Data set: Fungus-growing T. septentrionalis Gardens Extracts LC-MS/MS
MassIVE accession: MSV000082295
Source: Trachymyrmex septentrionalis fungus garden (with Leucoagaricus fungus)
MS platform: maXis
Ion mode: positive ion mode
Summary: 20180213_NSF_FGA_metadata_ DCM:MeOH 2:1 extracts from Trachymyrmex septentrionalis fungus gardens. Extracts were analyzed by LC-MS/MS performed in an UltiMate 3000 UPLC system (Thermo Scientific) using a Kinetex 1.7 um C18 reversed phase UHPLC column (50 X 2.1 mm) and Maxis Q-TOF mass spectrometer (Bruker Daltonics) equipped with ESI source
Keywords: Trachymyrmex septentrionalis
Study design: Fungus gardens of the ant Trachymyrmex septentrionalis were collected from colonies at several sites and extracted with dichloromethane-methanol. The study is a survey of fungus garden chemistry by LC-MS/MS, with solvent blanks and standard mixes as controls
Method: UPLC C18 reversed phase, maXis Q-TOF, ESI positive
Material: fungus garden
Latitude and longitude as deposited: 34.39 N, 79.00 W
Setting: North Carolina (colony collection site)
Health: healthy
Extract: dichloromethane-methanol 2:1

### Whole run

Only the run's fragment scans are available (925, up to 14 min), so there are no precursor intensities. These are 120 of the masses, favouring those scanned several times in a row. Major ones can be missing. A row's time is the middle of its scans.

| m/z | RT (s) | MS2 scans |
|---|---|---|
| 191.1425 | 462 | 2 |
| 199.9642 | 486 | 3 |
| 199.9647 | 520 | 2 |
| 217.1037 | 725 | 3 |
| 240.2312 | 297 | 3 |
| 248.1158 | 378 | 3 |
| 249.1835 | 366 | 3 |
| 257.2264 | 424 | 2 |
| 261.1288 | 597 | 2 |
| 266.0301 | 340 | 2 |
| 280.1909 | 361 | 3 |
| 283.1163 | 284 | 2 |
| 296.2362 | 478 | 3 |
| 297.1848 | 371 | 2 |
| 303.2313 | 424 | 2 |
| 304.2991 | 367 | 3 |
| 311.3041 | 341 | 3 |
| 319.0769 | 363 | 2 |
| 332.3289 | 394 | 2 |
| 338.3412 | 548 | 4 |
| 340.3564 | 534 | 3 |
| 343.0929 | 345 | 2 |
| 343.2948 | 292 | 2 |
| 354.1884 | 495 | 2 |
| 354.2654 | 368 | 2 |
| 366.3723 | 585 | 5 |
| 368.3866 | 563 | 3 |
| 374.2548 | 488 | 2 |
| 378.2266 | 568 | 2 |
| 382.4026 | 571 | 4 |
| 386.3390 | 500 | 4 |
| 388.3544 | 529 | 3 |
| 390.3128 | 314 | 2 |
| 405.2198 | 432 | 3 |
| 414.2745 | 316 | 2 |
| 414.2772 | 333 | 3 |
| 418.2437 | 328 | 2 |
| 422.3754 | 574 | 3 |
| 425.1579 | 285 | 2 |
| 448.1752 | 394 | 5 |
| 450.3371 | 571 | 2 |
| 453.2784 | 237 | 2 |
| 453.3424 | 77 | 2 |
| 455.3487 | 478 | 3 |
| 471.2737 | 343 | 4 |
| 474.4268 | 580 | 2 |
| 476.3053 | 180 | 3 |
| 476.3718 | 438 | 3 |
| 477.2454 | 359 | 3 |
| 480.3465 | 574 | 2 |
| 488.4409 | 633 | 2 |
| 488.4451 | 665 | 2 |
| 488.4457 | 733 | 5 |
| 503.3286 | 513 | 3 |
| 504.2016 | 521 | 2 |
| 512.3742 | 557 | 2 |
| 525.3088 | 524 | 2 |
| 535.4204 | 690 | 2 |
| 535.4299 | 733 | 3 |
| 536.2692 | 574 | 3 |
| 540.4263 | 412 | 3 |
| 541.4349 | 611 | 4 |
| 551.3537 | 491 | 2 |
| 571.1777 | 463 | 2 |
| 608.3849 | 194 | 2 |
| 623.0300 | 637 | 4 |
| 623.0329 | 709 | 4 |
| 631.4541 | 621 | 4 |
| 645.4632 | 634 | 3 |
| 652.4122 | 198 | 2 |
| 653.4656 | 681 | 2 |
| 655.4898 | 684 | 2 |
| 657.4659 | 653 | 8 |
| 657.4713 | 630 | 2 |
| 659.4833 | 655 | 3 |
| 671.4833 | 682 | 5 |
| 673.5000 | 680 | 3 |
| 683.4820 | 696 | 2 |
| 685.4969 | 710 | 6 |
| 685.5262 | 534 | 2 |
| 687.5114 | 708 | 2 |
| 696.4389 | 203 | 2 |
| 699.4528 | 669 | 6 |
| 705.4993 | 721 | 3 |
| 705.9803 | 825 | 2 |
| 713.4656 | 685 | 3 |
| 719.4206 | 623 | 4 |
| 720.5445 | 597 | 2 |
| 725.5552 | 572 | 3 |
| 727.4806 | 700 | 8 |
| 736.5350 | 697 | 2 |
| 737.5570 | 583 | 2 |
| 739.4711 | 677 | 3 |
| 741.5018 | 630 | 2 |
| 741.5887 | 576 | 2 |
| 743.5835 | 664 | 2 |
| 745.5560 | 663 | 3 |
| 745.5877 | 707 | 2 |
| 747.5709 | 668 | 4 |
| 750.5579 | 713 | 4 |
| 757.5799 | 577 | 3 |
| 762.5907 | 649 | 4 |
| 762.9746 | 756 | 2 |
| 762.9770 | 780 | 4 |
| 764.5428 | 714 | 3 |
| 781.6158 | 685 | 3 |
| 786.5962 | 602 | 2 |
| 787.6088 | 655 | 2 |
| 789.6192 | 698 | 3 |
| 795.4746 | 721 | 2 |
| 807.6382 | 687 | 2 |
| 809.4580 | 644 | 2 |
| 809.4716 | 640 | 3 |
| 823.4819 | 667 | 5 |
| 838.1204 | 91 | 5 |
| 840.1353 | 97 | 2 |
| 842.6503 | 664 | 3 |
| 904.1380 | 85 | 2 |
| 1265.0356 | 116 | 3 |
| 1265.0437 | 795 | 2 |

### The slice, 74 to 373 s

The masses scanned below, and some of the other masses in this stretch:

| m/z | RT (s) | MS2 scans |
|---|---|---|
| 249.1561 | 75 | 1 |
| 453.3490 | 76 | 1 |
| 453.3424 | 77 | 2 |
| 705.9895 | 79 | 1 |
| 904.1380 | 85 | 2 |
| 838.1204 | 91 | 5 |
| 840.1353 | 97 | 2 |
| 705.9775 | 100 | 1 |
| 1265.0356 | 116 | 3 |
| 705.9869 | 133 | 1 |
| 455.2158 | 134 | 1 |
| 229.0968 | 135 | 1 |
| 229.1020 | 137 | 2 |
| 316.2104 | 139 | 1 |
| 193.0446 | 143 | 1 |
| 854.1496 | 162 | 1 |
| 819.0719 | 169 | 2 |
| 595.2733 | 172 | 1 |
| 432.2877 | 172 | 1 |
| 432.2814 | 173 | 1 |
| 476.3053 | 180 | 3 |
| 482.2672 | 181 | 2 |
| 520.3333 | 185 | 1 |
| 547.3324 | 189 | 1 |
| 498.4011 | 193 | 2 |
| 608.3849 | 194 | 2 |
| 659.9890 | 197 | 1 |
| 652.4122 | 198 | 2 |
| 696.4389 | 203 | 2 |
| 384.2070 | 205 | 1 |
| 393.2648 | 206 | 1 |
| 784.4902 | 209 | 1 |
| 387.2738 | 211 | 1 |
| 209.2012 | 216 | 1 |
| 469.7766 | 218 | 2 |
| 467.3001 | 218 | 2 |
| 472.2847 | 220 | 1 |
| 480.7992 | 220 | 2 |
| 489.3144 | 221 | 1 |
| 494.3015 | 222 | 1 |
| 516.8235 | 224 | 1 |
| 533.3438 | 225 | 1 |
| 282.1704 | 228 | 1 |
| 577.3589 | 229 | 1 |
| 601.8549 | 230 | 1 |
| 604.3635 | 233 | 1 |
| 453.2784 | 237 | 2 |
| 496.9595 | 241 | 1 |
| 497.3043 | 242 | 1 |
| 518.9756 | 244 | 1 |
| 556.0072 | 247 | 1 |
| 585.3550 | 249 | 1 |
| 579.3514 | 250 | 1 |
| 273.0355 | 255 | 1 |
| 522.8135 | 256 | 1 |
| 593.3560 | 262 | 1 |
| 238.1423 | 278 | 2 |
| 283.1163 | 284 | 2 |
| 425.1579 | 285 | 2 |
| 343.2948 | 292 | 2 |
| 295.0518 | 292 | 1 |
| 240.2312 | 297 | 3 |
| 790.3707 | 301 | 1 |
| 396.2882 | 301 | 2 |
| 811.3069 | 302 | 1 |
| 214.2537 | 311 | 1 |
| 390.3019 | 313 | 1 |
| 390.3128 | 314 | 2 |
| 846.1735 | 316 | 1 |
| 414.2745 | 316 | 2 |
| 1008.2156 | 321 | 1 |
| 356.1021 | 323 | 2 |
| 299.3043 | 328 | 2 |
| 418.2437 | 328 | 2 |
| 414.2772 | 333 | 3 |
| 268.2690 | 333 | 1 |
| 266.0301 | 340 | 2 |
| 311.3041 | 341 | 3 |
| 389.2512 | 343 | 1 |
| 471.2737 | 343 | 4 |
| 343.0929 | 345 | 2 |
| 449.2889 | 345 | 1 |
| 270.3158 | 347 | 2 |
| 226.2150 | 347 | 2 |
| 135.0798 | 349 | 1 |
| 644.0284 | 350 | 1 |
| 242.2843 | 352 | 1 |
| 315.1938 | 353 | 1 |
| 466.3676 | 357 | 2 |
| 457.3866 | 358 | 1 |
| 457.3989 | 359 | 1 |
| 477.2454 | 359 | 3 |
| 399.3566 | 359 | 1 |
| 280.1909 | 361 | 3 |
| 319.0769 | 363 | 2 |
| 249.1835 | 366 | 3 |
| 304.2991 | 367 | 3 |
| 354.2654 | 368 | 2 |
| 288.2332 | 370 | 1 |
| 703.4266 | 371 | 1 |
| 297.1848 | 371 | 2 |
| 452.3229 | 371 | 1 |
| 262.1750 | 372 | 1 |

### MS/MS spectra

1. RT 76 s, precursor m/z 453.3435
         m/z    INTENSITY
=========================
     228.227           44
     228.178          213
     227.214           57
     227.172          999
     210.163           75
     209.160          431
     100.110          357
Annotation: Best ion formula, uncertain: C24H45N4O4+. A better scan would help confirm this. Much of the strong signal is not assigned to this ion.

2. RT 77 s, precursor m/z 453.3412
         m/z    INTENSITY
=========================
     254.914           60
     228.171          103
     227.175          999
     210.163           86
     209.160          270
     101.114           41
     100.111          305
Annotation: Composition C24H45N4O4+; not identified further. Confidence 0.91.
Peak assignments:
228.171 C11H22N3O2+
227.175 C12H23N2O2+
209.160 C7H21N4O3+
100.111 C6H14N+

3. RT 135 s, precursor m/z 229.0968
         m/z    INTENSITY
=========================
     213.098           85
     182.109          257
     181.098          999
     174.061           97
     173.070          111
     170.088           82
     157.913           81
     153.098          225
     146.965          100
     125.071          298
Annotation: Formula candidates: C13H13N2O2+, score 0.21.

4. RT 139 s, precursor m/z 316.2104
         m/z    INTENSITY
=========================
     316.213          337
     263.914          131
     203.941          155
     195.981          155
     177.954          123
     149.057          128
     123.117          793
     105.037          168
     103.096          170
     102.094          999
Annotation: Composition C16H30NO5+; not identified further. A better scan would help confirm this. Much of the strong signal is not assigned to this ion.

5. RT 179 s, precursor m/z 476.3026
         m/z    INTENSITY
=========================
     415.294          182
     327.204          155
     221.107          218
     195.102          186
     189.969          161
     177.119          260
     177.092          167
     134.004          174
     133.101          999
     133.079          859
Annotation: Best ion formula, uncertain: C20H46NO11+. A better scan would help confirm this. Much of the strong signal is not assigned to this ion.

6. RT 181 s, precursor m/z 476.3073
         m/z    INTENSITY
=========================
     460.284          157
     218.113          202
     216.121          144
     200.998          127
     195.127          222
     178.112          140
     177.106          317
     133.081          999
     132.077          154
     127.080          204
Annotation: Best ion formula, uncertain: C20H46NO11+. A better scan would help confirm this. Much of the strong signal is not assigned to this ion.

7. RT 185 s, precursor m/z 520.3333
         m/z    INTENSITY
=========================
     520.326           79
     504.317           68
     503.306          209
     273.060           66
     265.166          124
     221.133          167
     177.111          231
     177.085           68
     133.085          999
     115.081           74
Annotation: [M+NH4]+ of C22H46O12, probably undecaethylene glycol, OCCOCCOCCOCCOCCOCCOCCOCCOCCOCCOCCO. Confidence 0.83. Likely class: Organooxygen compounds.
Peak assignments:
503.306 C22H47O12+ (NH3 lost)
265.166 C12H25O6+ (piece *CCOCCOCCOCCOCCOCCO)
221.133 C17H17+
177.111 C8H17O4+ (piece *CCOCCOCCOCCO)
133.085 C6H13O3+ (piece *CCOCCOCCO)
Structure candidates for C22H46O12 [M+NH4]+, most likely first:
undecaethylene glycol, OCCOCCOCCOCCOCCOCCOCCOCCOCCOCCOCCO 0.83
something else 0.17

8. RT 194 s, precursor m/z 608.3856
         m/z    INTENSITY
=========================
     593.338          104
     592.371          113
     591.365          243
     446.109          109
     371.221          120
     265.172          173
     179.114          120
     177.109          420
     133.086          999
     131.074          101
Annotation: Best structure, with high confidence: HO-PEG13-OH, OCCOCCOCCOCCOCCOCCOCCOCCOCCOCCOCCOCCOCCO (C26H54O14, [M+NH4]+).

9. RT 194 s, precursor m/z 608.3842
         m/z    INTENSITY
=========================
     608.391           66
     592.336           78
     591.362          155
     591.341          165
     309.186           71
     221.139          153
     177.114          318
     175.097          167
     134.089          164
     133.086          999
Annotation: Composition C26H58NO14+; not identified further. Confidence 0.99. Likely class: Organooxygen compounds.
Peak assignments:
608.391 precursor
591.362 C26H55O14+ (NH3 lost)
309.186 C21H25O2+
221.139 C10H21O5+
177.114 C11H15NO+•
175.097 C8H15O4+
133.086 C6H13O3+

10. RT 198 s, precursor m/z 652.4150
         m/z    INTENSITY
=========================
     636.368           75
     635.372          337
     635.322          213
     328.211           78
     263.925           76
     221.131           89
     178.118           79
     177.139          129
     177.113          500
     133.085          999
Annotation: [M+NH4]+ of C28H58O15, probably HO-PEG14-OH, OCCOCCOCCOCCOCCOCCOCCOCCOCCOCCOCCOCCOCCOCCO. Confidence 0.83.
Peak assignments:
328.211 C17H30NO5+
221.131 C17H17+
177.113 C8H17O4+ (piece *CCOCCOCCOCCO)
133.085 C6H13O3+ (piece *CCOCCOCCO)
Structure candidates for C28H58O15 [M+NH4]+, most likely first:
HO-PEG14-OH, OCCOCCOCCOCCOCCOCCOCCOCCOCCOCCOCCOCCOCCOCCO 0.83
something else 0.17

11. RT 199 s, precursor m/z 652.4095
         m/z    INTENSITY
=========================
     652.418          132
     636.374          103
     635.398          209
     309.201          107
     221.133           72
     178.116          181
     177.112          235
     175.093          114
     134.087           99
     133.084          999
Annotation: Composition C28H62NO15+; not identified further. Much of the strong signal is not assigned to this ion.

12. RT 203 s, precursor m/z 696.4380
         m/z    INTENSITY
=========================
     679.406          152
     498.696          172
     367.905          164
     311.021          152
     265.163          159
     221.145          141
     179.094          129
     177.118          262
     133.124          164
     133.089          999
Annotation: Best ion formula, uncertain: C30H66NO16+. A better scan would help confirm this.

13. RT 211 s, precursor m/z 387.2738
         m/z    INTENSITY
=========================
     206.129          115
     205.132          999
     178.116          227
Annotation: Composition C20H36N4NaO2+; not identified further. Confidence 0.98.
Peak assignments:
206.129 C11H16N3O+

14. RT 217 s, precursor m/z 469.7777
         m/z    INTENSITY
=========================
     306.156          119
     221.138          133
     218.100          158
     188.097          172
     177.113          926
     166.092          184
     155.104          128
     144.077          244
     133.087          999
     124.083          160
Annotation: Low-mass fragments fit 133.087 C6H13O3+. Possible markers: 133.087 (polyethylene glycol unit).

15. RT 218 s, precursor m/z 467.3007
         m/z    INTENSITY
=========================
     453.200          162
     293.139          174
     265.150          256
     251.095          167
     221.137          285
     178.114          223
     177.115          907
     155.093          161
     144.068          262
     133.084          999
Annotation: Unknown.

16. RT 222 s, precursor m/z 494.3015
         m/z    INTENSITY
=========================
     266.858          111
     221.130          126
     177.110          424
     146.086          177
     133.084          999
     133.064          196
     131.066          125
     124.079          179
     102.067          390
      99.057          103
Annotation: Low-mass fragments fit 99.057 C4H7N2O+.

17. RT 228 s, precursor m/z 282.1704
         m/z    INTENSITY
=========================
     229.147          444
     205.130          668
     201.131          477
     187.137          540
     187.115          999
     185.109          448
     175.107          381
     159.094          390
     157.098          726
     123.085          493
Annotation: Likely formula C15H23NO4 ([M+H]+, ion C15H24NO4+). Much of the strong signal is not assigned to this ion.

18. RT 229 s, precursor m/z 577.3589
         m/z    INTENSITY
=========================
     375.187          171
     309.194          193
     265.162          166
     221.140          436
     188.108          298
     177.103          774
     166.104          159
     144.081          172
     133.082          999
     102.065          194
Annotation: Low-mass fragments fit 144.081 C10H10N+, 102.065 C3H8N3O+.

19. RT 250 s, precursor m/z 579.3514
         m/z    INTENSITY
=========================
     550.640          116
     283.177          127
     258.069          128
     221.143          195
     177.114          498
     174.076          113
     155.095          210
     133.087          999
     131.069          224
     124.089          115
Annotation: No confident match or formula.

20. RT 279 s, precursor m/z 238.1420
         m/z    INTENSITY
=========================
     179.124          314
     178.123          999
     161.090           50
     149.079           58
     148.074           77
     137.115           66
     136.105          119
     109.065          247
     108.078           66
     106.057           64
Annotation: Likely formula C13H19NO3 ([M+H]+, ion C13H20NO3+). A better scan would help confirm this. Confidence 0.80.
Peak assignments:
178.123 C11H16NO+ (C2H4O2 lost)
109.065 C7H9O+

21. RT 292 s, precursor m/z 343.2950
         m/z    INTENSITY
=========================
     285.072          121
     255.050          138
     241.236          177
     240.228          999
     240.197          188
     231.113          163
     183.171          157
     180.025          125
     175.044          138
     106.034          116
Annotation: Best ion formula, uncertain: C19H39N2O3+. Much of the strong signal is not assigned to this ion.

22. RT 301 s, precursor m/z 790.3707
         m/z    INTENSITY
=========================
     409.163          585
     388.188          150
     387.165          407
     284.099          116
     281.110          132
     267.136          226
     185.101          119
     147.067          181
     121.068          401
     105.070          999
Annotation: Low-mass fragments fit 105.070 C8H9+.

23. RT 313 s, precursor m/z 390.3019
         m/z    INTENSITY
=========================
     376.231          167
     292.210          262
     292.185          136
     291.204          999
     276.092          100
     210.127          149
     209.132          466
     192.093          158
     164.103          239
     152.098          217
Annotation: Formula candidates: C21H44NO3S+, score 0.12.

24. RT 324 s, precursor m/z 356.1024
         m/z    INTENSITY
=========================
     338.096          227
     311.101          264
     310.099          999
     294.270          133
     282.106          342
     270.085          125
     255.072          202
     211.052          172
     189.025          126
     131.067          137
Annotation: Best ion formula, uncertain: C21H14N3O3+.

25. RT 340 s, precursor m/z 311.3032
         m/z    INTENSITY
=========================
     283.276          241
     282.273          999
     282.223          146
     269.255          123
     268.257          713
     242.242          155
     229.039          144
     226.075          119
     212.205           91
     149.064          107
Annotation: Composition C19H39N2O+; not identified further. A better scan would help confirm this. Much of the strong signal is not assigned to this ion.

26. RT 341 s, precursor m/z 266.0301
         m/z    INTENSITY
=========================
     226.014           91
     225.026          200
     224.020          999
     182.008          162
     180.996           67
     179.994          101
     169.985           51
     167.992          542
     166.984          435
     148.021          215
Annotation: Best ion formula, uncertain: C12H12NO2S2+. This spectrum alone may not be enough to confirm it. Confidence 0.52.
Peak assignments:
224.020 C10H10NOS2+ (C2H2O lost)
182.008 C8H8NS2+ (C4H4O2 lost)
179.994 C8H6NS2+ (C4H6O2 lost)
148.021 C8H6NS+
Structure candidates for C12H11NO2S2 [M+H]+, most likely first:
3-(1,3-Benzothiazol-2-ylthio)pentane-2,4-dione, CC(=O)C(Sc1nc2ccccc2s1)C(C)=O 0.32
something else 0.68

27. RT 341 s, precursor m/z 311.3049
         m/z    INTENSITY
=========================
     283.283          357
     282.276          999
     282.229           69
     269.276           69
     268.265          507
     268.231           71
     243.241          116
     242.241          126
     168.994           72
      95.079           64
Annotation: Composition C19H39N2O+; not identified further. A better scan would help confirm this. Much of the strong signal is not assigned to this ion.

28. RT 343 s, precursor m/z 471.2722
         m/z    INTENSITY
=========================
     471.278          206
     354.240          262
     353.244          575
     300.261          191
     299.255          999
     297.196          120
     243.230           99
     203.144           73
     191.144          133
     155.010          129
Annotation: Composition C21H44O9P+; not identified further.

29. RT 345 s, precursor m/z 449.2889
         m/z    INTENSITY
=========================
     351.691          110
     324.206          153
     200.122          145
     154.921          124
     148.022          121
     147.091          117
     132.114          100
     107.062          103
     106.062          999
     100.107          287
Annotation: [M+H]+ of C27H36N4O2, probably O=C(Nc1ccc(Cc2ccc(NC(=O)NC3CCCCC3)cc2)cc1)NC1CCCCC1. Confidence 0.72.
Peak assignments:
324.206 C20H26N3O+ (piece *Nc1ccc(Cc2ccc(NC(=O)NC3CCCCC3)cc2)cc1)
147.091 C9H11N2+
132.114 C5H14N3O+
Structure candidates for C27H36N4O2 [M+H]+, most likely first:
O=C(Nc1ccc(Cc2ccc(NC(=O)NC3CCCCC3)cc2)cc1)NC1CCCCC1 0.72
something else 0.28

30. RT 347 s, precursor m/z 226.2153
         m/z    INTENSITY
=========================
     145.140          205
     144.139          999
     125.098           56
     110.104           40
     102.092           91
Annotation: Formula candidates: C14H28NO+, score 0.22.

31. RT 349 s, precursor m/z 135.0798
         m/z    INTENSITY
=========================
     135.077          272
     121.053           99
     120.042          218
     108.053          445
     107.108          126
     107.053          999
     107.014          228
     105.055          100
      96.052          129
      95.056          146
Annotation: Best ion formula, uncertain: C9H11O+. Much of the strong signal is not assigned to this ion.

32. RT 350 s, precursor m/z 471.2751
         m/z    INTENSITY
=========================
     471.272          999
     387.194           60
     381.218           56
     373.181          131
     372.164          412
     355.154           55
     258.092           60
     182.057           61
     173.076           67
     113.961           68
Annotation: Elutes with scan 29, and together they fit one molecule, C27H36N4O2, as [M+H]+ there and [M+Na]+ here. Without that clue: Best ion formula, uncertain: C21H44O9P+. A better scan would help confirm this.

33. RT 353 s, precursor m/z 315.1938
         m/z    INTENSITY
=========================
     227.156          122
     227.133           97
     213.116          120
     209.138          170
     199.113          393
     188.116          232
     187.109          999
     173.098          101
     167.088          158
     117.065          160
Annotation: Composition C20H27O3+; not identified further. Much of the strong signal is not assigned to this ion.

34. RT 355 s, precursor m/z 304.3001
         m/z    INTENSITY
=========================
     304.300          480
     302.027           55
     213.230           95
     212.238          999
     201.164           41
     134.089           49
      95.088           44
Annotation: [M]+ of C21H38N; a weak lead is Benzododecinium, CCCCCCCCCCCC[N+](C)(C)Cc1ccccc1 or something close to it. Confidence 0.55. Likely class: Benzene and substituted derivatives.
Peak assignments:
304.300 precursor
212.238 C14H30N+ (C7H8 lost)

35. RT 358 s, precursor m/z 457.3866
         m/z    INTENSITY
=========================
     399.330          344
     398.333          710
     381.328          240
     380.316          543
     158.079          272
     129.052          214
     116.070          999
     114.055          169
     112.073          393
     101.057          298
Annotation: Low-mass fragments fit 116.070 C5H10NO2+, 114.055 C5H8NO2+.

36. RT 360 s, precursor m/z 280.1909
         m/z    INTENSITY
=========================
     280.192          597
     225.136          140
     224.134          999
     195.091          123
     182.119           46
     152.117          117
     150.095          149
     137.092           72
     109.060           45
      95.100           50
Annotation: Composition C16H26NO3+; not identified further. Much of the strong signal is not assigned to this ion.

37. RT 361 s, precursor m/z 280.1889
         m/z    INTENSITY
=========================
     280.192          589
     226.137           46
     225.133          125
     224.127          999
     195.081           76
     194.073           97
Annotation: Likely formula C16H25NO3 ([M+H]+, ion C16H26NO3+). Confidence 0.82.
Peak assignments:
280.192 precursor
224.127 C12H18NO3+ (C4H8 lost)
Structure candidates for C16H25NO3 [M+H]+, most likely first:
Axomadol, COc1cccc(C2(O)CC(O)CCC2CN(C)C)c1 0.43
something else 0.57

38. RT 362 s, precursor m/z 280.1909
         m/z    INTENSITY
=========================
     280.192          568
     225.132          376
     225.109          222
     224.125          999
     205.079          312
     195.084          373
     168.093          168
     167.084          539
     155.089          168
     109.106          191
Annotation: Likely formula C16H25NO3 ([M+H]+, ion C16H26NO3+). Much of the strong signal is not assigned to this ion.

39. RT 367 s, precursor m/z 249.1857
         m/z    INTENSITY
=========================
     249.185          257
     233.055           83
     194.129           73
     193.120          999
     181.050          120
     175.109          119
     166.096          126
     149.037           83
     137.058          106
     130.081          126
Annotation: Best ion formula, uncertain: C16H25O2+. A better scan would help confirm this. Much of the strong signal is not assigned to this ion.

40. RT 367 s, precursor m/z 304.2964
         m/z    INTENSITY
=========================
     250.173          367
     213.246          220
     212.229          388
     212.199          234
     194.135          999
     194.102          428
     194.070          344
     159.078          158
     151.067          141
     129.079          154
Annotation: No confident match or formula.

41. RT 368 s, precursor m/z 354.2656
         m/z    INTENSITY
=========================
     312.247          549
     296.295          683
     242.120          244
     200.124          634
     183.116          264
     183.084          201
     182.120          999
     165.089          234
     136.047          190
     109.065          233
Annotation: Best ion formula, uncertain: C20H36NO4+. A better scan would help confirm this. Much of the strong signal is not assigned to this ion.

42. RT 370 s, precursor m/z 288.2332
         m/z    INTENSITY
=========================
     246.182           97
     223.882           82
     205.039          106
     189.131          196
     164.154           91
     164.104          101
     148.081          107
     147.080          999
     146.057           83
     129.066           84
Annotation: Best ion formula, uncertain: C19H30NO+. A better scan would help confirm this. Confidence 0.84.
Peak assignments:
147.080 C10H11O+

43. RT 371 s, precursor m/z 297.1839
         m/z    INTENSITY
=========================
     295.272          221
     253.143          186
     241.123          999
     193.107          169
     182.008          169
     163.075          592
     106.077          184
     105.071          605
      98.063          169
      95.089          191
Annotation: Likely formula C20H24O2 ([M+H]+, ion C20H25O2+).

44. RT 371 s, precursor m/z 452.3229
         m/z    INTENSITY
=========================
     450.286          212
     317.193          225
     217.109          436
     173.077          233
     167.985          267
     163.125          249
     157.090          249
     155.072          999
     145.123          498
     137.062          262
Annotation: [M+NH4]+ of C22H42O8; a weak lead is Bis[2-(2-butoxyethoxy)ethyl] hexandioate, CCCCOCCOCCOC(=O)CCCCC(=O)OCCOCCOCCCC or something close to it.

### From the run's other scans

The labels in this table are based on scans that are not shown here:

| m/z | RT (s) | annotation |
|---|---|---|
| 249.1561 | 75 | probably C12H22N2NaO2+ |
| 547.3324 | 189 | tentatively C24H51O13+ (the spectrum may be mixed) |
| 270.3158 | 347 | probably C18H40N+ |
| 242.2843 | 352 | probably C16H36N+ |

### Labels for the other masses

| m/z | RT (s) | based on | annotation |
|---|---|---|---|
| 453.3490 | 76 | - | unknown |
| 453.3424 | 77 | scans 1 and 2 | tentatively C24H45N4O4+ (the spectrum may be mixed) |
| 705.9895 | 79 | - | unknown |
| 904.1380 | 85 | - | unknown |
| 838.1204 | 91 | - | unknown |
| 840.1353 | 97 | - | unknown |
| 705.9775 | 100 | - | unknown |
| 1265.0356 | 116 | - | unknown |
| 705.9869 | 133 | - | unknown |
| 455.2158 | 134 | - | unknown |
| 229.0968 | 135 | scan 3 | unknown |
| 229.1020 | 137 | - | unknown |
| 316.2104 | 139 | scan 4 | probably C16H30NO5+ (the spectrum may be mixed) |
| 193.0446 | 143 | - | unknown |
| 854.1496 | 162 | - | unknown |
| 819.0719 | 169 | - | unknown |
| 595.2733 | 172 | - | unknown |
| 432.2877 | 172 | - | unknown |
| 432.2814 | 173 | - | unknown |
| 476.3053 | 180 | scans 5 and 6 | tentatively C20H46NO11+ (the spectrum may be mixed) |
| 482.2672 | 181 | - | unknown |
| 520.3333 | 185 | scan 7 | likely undecaethylene glycol, C22H46O12 [M+NH4]+, usually a lab contaminant |
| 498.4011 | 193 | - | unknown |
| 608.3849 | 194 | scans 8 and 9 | likely HO-PEG13-OH, C26H54O14 [M+NH4]+, usually a lab contaminant |
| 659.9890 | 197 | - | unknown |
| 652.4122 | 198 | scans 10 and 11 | likely HO-PEG14-OH, C28H58O15 [M+NH4]+, usually a lab contaminant |
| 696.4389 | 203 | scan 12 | tentatively C30H66NO16+, in a PEG-type series, so probably a contaminant |
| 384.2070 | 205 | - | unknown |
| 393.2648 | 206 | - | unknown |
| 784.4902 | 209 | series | likely a PEG-type polymer or detergent, in a series with steps of C2H4O |
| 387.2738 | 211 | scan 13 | C20H36N4NaO2+ |
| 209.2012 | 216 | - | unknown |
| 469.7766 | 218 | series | likely a PEG-type polymer or detergent, in a series with steps of C2H4O |
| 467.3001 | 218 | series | likely a PEG-type polymer or detergent, in a series with steps of C2H4O |
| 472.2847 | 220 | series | likely a PEG-type polymer or detergent, in a series with steps of C2H4O |
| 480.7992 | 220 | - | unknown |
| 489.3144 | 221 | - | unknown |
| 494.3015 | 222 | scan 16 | unknown |
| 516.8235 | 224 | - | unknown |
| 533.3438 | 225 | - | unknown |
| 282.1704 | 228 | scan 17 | probably C15H23NO4 [M+H]+ (the spectrum may be mixed) |
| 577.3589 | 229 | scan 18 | unknown |
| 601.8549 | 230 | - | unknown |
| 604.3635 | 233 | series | likely a PEG-type polymer or detergent, in a series with steps of C2H4O |
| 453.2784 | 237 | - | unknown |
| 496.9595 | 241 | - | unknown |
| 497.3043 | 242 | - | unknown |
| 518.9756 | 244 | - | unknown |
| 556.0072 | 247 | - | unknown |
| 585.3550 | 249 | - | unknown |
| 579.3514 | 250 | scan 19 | unknown |
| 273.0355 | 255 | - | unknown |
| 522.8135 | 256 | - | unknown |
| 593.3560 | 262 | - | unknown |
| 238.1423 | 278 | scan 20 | probably C13H19NO3 [M+H]+ |
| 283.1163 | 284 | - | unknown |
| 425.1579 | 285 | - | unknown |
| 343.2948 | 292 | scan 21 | tentatively C19H39N2O3+ (the spectrum may be mixed) |
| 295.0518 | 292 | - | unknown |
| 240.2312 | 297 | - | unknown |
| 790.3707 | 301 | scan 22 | unknown |
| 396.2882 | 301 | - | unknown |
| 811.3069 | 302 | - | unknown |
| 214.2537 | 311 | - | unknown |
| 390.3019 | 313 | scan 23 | unknown |
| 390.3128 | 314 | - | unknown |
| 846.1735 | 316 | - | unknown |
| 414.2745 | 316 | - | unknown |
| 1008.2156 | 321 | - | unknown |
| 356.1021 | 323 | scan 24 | tentatively C21H14N3O3+ |
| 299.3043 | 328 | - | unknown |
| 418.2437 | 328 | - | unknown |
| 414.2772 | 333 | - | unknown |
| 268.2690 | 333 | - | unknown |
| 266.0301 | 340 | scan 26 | tentatively C12H12NO2S2+ |
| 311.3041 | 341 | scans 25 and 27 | probably C19H39N2O+ (the spectrum may be mixed) |
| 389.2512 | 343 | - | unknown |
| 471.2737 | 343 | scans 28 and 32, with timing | probably C21H44O9P+, though it may just be [M+Na]+ of the molecule that gives 449.2889 (C27H36N4O2), usually a lab contaminant |
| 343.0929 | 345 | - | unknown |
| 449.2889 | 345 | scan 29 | likely O=C(Nc1ccc(Cc2ccc(NC(=O)NC3CCCCC3)cc2)cc1)NC1CCCCC1, C27H36N4O2 [M+H]+, usually a lab contaminant |
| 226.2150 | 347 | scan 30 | unknown |
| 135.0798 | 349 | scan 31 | tentatively C9H11O+ (the spectrum may be mixed) |
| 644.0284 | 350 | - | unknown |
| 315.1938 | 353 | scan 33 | probably C20H27O3+ (the spectrum may be mixed) |
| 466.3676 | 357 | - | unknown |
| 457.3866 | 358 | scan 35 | unknown |
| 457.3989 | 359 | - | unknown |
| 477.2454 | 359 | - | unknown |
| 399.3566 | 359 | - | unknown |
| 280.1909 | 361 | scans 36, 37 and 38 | probably C16H25NO3 [M+H]+ |
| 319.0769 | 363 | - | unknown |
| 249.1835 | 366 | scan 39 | tentatively C16H25O2+ (the spectrum may be mixed) |
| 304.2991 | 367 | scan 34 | tentatively Benzododecinium or an isomer, C21H38N [M]+, usually a lab contaminant |
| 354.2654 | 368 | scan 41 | tentatively C20H36NO4+ (the spectrum may be mixed) |
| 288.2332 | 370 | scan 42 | tentatively C19H30NO+ |
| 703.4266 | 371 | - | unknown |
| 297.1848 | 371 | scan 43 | probably C20H24O2 [M+H]+ |
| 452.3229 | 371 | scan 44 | tentatively Bis[2-(2-butoxyethoxy)ethyl] hexandioate or an isomer, C22H42O8 [M+NH4]+, usually a lab contaminant |
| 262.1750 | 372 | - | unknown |